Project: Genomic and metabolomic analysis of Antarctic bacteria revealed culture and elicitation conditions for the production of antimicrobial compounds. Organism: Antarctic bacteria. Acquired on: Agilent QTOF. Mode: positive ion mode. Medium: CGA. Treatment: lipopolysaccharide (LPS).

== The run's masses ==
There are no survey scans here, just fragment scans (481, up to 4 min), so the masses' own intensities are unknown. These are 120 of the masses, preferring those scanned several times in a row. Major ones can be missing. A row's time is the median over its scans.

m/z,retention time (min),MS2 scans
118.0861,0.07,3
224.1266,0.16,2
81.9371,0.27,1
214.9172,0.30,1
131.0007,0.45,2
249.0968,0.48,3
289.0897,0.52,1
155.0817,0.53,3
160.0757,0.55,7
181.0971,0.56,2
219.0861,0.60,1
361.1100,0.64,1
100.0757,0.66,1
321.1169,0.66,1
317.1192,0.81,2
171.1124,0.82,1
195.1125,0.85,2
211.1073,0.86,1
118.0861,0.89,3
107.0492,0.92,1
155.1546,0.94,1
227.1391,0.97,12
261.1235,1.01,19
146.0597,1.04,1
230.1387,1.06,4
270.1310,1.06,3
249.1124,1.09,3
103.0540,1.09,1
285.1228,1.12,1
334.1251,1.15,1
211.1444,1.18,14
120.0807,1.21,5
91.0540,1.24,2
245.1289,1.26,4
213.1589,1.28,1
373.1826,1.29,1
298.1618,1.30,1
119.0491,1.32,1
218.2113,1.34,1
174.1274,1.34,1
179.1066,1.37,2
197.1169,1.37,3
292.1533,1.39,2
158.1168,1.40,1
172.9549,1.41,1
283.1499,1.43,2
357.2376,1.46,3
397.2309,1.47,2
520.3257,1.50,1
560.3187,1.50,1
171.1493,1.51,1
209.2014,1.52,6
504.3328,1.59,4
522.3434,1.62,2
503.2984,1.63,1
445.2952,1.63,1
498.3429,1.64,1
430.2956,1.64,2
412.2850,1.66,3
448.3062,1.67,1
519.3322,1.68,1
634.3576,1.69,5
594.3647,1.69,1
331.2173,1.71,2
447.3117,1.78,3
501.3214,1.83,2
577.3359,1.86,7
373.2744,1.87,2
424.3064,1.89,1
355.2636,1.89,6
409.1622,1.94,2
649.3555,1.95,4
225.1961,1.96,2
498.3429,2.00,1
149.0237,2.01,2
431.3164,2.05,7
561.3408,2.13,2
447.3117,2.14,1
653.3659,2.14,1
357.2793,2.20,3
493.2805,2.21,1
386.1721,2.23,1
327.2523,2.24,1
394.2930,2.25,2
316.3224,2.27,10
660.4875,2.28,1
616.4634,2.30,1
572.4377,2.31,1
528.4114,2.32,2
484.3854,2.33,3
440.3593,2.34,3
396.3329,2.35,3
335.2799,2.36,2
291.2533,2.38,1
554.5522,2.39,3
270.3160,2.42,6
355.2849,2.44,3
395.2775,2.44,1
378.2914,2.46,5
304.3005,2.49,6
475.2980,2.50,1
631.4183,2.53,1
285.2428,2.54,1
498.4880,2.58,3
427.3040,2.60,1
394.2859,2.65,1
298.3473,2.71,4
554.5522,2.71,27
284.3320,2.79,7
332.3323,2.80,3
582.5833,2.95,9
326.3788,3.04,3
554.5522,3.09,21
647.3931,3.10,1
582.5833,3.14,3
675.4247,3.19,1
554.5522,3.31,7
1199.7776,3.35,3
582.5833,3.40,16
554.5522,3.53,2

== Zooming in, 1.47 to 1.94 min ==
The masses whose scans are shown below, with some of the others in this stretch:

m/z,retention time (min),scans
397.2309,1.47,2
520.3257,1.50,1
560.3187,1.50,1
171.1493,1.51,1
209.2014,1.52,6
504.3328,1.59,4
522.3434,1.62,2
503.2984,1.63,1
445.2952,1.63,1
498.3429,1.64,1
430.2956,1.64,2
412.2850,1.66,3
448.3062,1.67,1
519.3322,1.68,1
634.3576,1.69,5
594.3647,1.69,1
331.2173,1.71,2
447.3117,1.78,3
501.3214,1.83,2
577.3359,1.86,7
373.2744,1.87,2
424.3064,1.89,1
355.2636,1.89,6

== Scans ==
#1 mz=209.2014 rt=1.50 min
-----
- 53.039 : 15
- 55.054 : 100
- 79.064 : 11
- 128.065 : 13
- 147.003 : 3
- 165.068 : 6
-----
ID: The ion is C13H25N2+. A better scan would help confirm this.
Fragment ions:
  m/z 53.039 C4H5+
  m/z 55.054 C4H7+
Possible structures for C13H24N2 [M+H]+ (probability):
  N,N'-dicyclohexylmethanimidamide, C(=NC1CCCCC1)NC1CCCCC1: 0.11
  something else: 0.89

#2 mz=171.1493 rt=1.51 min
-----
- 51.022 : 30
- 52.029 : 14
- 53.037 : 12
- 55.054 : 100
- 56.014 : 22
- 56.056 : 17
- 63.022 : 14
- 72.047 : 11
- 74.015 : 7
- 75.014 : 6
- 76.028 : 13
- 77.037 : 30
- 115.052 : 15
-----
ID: Ion C9H19N2O+, likely [M+H]+ of C9H18N2O; structure open.
Fragment ions:
  m/z 51.022 C4H3+
  m/z 53.037 C4H5+
  m/z 55.054 C4H7+
  m/z 56.014 C2H2NO+
  m/z 63.022 C5H3+
Possible structures for C9H18N2O [M+H]+ (probability):
  3-Cyclohexyl-1,1-dimethylurea, CN(C)C(=O)NC1CCCCC1: 0.48
  something else: 0.52

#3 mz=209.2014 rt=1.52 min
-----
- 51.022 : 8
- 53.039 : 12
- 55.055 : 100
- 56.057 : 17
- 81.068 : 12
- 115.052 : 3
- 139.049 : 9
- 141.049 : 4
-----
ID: Best ion formula, uncertain: C13H25N2+.
Fragment ions:
  m/z 51.022 C4H3+
  m/z 53.039 C4H5+
  m/z 55.055 C4H7+
  m/z 81.068 C6H9+

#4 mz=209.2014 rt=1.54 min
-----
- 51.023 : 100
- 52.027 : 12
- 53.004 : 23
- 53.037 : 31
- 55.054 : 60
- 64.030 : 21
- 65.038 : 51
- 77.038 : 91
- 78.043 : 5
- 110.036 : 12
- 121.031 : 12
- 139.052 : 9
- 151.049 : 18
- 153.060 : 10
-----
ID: Best ion formula, uncertain: C13H25N2+.
Fragment ions:
  m/z 51.023 C4H3+
  m/z 53.037 C4H5+
  m/z 55.054 C4H7+
  m/z 65.038 C5H5+
  m/z 77.038 C6H5+

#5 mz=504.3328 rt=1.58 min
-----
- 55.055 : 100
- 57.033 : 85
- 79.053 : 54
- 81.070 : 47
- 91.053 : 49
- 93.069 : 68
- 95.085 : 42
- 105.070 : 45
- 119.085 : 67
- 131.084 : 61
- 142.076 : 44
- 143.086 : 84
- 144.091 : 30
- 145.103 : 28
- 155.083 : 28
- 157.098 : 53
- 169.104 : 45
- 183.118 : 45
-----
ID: Best ion formula, uncertain: C29H46NO6+.
Fragment ions:
  m/z 55.055 C4H7+
  m/z 57.033 C3H5O+
  m/z 79.053 C6H7+
  m/z 81.070 C6H9+
  m/z 91.053 C7H7+
  m/z 93.069 C7H9+
  m/z 95.085 C7H11+
  m/z 105.070 C8H9+
  m/z 119.085 C9H11+
  m/z 131.084 C10H11+
  m/z 143.086 C11H11+
  m/z 183.118 C14H15+

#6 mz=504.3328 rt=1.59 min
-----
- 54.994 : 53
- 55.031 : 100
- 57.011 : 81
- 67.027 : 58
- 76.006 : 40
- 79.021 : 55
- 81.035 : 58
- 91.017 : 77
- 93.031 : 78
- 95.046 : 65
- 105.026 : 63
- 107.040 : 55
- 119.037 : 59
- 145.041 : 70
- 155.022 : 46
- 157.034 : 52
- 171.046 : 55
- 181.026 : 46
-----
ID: Best ion formula, uncertain: C29H46NO6+. A better scan would help confirm this. Much of the strong signal is not assigned to this ion.

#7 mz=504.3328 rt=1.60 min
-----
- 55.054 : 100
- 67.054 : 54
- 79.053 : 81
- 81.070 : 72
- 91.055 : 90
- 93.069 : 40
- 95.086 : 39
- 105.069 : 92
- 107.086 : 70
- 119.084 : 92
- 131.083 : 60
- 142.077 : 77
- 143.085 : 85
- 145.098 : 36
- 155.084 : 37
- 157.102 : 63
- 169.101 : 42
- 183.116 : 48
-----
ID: Best ion formula, uncertain: C29H46NO6+.
Fragment ions:
  m/z 55.054 C4H7+
  m/z 67.054 C5H7+
  m/z 79.053 C6H7+
  m/z 81.070 C6H9+
  m/z 91.055 C7H7+
  m/z 93.069 C7H9+
  m/z 95.086 C7H11+
  m/z 105.069 C8H9+
  m/z 107.086 C8H11+
  m/z 119.084 C9H11+
  m/z 143.085 C11H11+
  m/z 155.084 C12H11+
  m/z 169.101 C13H13+
  m/z 183.116 C14H15+

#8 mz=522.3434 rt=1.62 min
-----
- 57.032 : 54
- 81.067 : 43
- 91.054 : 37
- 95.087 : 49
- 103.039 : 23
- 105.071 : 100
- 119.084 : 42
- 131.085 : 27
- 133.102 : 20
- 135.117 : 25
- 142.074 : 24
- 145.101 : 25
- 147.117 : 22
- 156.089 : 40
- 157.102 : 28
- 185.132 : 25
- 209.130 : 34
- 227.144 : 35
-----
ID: Best ion formula, uncertain: C29H48NO7+.
Fragment ions:
  m/z 57.032 C3H5O+
  m/z 91.054 C7H7+
  m/z 95.087 C7H11+
  m/z 103.039 C4H7O3+
  m/z 105.071 C8H9+
  m/z 119.084 C9H11+
  m/z 131.085 C10H11+
  m/z 133.102 C10H13+
  m/z 135.117 C10H15+
  m/z 145.101 C11H13+
  m/z 147.117 C11H15+
  m/z 157.102 C12H13+
  m/z 185.132 C14H17+
  m/z 209.130 C16H17+
  m/z 227.144 C16H19O+

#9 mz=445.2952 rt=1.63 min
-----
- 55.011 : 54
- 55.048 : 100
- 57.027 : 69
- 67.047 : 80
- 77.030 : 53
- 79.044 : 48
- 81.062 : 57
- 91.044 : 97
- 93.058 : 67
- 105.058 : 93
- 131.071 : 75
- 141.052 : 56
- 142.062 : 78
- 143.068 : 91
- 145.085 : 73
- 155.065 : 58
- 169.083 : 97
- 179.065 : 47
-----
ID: Best ion formula, uncertain: C27H41O5+. A better scan would help confirm this. Much of the strong signal is not assigned to this ion.

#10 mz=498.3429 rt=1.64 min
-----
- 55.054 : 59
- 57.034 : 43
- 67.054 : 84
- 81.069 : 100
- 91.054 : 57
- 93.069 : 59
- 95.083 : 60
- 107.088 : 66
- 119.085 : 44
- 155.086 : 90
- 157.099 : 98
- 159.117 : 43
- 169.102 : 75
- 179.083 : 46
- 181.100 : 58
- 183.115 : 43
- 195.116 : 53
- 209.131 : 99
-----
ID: Small ions: 155.086 C12H11+, 119.085 C9H11+, 57.034 C3H5O+, 55.054 C4H7+.

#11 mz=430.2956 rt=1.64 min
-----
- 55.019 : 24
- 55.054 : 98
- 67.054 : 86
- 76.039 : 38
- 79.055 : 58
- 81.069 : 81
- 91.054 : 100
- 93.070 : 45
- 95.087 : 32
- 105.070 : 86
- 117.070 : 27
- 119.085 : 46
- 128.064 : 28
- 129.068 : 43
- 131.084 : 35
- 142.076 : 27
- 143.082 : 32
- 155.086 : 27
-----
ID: Best ion formula, uncertain: C26H40NO4+.
Fragment ions:
  m/z 55.019 C3H3O+
  m/z 55.054 C4H7+
  m/z 67.054 C5H7+
  m/z 76.039 C2H6NO2+
  m/z 79.055 C6H7+
  m/z 81.069 C6H9+
  m/z 91.054 C7H7+
  m/z 93.070 C7H9+
  m/z 95.087 C7H11+
  m/z 105.070 C8H9+
  m/z 117.070 C9H9+
  m/z 119.085 C9H11+
  m/z 129.068 C10H9+
  m/z 131.084 C10H11+
  m/z 155.086 C12H11+

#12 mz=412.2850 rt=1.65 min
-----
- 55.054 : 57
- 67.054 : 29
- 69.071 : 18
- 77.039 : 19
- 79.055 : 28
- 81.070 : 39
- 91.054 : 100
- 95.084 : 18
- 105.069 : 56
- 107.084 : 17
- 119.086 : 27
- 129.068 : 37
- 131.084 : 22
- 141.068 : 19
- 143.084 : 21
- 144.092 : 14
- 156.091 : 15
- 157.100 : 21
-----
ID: Small ions: 119.086 C9H11+, 91.054 C7H7+, 81.070 C6H9+, 79.055 C6H7+, 77.039 C6H5+, 69.071 C5H9+, 55.054 C4H7+. Often a marker: 91.054 (benzyl or tropylium); isomers are possible. Formula candidates: C23H42NO3S+ 0.46; C26H38NO3+ 0.46.

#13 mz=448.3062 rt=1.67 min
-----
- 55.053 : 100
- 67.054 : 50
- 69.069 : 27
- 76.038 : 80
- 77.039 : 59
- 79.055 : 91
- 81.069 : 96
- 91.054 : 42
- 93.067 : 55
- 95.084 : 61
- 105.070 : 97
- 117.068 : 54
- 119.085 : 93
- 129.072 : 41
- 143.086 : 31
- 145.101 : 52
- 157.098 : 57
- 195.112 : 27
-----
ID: The ion is C26H42NO5+. Class: Steroids and steroid derivatives.
Fragment ions:
  m/z 55.053 C4H7+
  m/z 67.054 C5H7+
  m/z 69.069 C5H9+
  m/z 76.038 C2H6NO2+
  m/z 77.039 C6H5+
  m/z 79.055 C6H7+
  m/z 81.069 C6H9+
  m/z 91.054 C7H7+
  m/z 95.084 C7H11+
  m/z 105.070 C8H9+
  m/z 117.068 C9H9+
  m/z 119.085 C9H11+
  m/z 143.086 C11H11+
  m/z 145.101 C11H13+

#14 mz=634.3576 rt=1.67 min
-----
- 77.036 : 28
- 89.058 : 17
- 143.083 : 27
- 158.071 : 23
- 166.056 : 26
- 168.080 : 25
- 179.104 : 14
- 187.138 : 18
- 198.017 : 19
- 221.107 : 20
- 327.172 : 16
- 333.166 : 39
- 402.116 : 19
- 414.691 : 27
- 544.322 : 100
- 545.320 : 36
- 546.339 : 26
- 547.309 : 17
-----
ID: Small ions: 89.058 C4H9O2+. Often a marker: 89.058 (polyethylene glycol unit); isomers are possible.

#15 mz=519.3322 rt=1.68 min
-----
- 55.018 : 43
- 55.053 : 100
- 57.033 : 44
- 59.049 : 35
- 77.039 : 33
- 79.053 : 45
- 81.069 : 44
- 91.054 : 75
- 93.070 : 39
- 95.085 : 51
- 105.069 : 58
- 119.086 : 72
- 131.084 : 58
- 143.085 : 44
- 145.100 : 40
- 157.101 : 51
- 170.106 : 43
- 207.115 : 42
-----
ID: Small ions: 119.086 C9H11+, 93.070 C7H9+, 77.039 C6H5+, 59.049 C3H7O+, 57.033 C3H5O+, 55.053 C4H7+, 55.018 C3H3O+. Formula candidates: C30H47O7+ 0.20.

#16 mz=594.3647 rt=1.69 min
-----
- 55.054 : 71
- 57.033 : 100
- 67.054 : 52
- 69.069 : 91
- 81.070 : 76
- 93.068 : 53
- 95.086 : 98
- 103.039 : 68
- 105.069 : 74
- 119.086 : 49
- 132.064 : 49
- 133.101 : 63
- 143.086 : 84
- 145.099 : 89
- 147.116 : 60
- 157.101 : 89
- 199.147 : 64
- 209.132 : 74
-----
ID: Small ions: 157.101 C12H13+, 133.101 C10H13+, 132.064 C5H10NO3+, 103.039 C4H7O3+, 95.086 C7H11+, 81.070 C6H9+, 69.069 C5H9+, 57.033 C3H5O+, 55.054 C4H7+. Formula candidates: C32H52NO9+ 0.12.

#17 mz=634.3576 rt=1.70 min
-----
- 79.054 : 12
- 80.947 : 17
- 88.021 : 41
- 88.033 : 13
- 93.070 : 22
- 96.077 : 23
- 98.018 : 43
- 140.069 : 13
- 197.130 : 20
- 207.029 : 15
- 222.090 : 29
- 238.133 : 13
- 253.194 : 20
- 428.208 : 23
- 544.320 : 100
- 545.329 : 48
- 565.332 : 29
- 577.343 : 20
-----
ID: Small ions: 93.070 C7H9+, 79.054 C6H7+. Formula candidates: C35H56NO5S2+ 0.13.

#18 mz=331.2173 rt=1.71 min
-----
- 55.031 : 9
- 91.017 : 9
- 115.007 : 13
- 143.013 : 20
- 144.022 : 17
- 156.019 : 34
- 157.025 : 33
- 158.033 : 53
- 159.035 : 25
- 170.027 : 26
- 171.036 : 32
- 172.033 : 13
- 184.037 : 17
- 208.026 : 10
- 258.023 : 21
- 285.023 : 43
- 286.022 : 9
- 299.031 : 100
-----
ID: Best ion formula, uncertain: C23H27N2+. A better scan would help confirm this. Much of the strong signal is not assigned to this ion.

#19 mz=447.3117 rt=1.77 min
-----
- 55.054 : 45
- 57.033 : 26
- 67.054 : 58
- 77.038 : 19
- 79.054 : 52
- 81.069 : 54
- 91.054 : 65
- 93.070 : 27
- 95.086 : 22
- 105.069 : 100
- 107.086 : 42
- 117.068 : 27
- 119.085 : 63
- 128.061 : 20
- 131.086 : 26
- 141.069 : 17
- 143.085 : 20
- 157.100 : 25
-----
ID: Ion C27H43O5+, likely [M+H]+ of C27H42O5; structure open. Class: Steroids and steroid derivatives.
Fragment ions:
  m/z 55.054 C4H7+
  m/z 57.033 C3H5O+
  m/z 67.054 C5H7+
  m/z 77.038 C6H5+
  m/z 79.054 C6H7+
  m/z 81.069 C6H9+
  m/z 91.054 C7H7+
  m/z 93.070 C7H9+
  m/z 95.086 C7H11+
  m/z 105.069 C8H9+
  m/z 107.086 C8H11+
  m/z 119.085 C9H11+
  m/z 131.086 C10H11+
  m/z 141.069 C11H9+
  m/z 143.085 C11H11+
  m/z 157.100 C12H13+

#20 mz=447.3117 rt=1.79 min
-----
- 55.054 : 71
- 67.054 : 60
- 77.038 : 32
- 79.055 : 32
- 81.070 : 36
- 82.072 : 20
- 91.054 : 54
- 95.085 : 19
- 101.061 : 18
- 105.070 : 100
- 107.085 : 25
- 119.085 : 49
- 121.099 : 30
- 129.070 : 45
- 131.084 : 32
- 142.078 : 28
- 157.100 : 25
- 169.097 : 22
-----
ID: Ion C27H43O5+, likely [M+H]+ of C27H42O5; structure open.
Fragment ions:
  m/z 55.054 C4H7+
  m/z 67.054 C5H7+
  m/z 77.038 C6H5+
  m/z 79.055 C6H7+
  m/z 81.070 C6H9+
  m/z 91.054 C7H7+
  m/z 95.085 C7H11+
  m/z 105.070 C8H9+
  m/z 107.085 C8H11+
  m/z 119.085 C9H11+
  m/z 129.070 C10H9+
  m/z 131.084 C10H11+
  m/z 157.100 C12H13+

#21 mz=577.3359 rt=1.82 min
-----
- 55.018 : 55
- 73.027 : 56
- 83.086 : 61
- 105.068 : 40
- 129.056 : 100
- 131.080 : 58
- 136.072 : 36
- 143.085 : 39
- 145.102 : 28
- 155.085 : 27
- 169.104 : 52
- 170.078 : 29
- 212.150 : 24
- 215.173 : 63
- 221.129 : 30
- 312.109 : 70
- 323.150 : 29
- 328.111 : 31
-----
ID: Small ions: 155.085 C12H11+, 131.080 C5H11N2O2+, 83.086 C6H11+, 73.027 C3H5O2+, 55.018 C3H3O+.

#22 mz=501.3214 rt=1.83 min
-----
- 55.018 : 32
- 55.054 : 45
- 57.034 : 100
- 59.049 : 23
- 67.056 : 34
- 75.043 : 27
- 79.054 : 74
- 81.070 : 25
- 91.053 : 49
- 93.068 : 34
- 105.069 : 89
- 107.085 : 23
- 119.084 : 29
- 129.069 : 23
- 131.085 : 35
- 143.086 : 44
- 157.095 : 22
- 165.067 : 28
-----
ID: Small ions: 107.085 C8H11+, 81.070 C6H9+, 79.054 C6H7+, 75.043 C3H7O2+, 59.049 C3H7O+, 57.034 C3H5O+, 55.054 C4H7+, 55.018 C3H3O+.

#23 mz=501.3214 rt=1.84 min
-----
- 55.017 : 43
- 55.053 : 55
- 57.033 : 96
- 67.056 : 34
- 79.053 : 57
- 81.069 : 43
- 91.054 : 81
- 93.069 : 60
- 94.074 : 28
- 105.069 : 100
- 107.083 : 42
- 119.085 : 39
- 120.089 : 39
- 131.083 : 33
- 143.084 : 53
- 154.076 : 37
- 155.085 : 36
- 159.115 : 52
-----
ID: Small ions: 57.033 C3H5O+, 55.053 C4H7+, 55.017 C3H3O+.

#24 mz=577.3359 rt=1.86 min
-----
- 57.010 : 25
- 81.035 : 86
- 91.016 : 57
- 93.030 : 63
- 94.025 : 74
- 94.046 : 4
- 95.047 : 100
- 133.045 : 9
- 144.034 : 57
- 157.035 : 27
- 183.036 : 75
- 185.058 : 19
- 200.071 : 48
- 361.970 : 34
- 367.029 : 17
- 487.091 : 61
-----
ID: [M+H]+ of C32H48O9; a weak lead is Oleandrin, COC1CC(OC2CCC3(C)C(CCC4C3CCC3(C)C(C5=CC(=O)OC5)C(OC(C)=O)CC43O)C2)OC(C)C1O or something close to it.

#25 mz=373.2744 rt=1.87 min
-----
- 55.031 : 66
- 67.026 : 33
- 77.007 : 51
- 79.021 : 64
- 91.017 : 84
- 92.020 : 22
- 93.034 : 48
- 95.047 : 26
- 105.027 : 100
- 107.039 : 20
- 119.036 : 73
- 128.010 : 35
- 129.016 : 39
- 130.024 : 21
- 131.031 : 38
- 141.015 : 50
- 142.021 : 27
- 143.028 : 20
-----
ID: The ion is C24H37O3+. A better scan would help confirm this. Much of the strong signal is not assigned to this ion.

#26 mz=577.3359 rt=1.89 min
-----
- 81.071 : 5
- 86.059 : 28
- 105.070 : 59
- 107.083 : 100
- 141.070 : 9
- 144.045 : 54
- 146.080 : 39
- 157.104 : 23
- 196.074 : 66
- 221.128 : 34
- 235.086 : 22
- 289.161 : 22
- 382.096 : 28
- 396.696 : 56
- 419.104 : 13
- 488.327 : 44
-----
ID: Small ions: 146.080 C6H12NO3+, 141.070 C11H9+, 105.070 C8H9+, 86.059 C4H8NO+.

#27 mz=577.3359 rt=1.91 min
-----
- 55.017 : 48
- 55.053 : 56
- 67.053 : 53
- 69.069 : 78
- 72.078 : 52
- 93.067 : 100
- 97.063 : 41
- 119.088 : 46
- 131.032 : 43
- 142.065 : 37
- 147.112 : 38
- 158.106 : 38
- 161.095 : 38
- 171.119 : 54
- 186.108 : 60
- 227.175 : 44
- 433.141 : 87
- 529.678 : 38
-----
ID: Small ions: 142.065 C10H8N+, 69.069 C5H9+, 55.053 C4H7+, 55.017 C3H3O+.

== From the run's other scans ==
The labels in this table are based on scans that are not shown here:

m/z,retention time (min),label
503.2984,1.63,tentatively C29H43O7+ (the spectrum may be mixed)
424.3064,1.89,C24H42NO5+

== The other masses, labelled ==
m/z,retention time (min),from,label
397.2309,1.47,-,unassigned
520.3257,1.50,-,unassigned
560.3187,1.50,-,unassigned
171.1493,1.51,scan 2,probably C9H18N2O [M+H]+
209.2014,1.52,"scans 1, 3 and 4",probably C13H25N2+
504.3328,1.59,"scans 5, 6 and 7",tentatively C29H46NO6+
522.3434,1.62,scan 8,tentatively C29H48NO7+
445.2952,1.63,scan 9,tentatively C27H41O5+ (the spectrum may be mixed)
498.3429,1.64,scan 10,unassigned
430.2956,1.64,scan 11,tentatively C26H40NO4+
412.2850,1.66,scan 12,unassigned
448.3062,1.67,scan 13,C26H42NO5+
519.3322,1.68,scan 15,unassigned
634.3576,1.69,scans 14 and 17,unassigned
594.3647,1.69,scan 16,unassigned
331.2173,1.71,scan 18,tentatively C23H27N2+ (the spectrum may be mixed)
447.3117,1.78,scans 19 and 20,probably C27H42O5 [M+H]+
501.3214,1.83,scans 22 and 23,unassigned
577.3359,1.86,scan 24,"tentatively Oleandrin or an isomer, C32H48O9 [M+H]+"
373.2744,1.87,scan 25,probably C24H37O3+ (the spectrum may be mixed)
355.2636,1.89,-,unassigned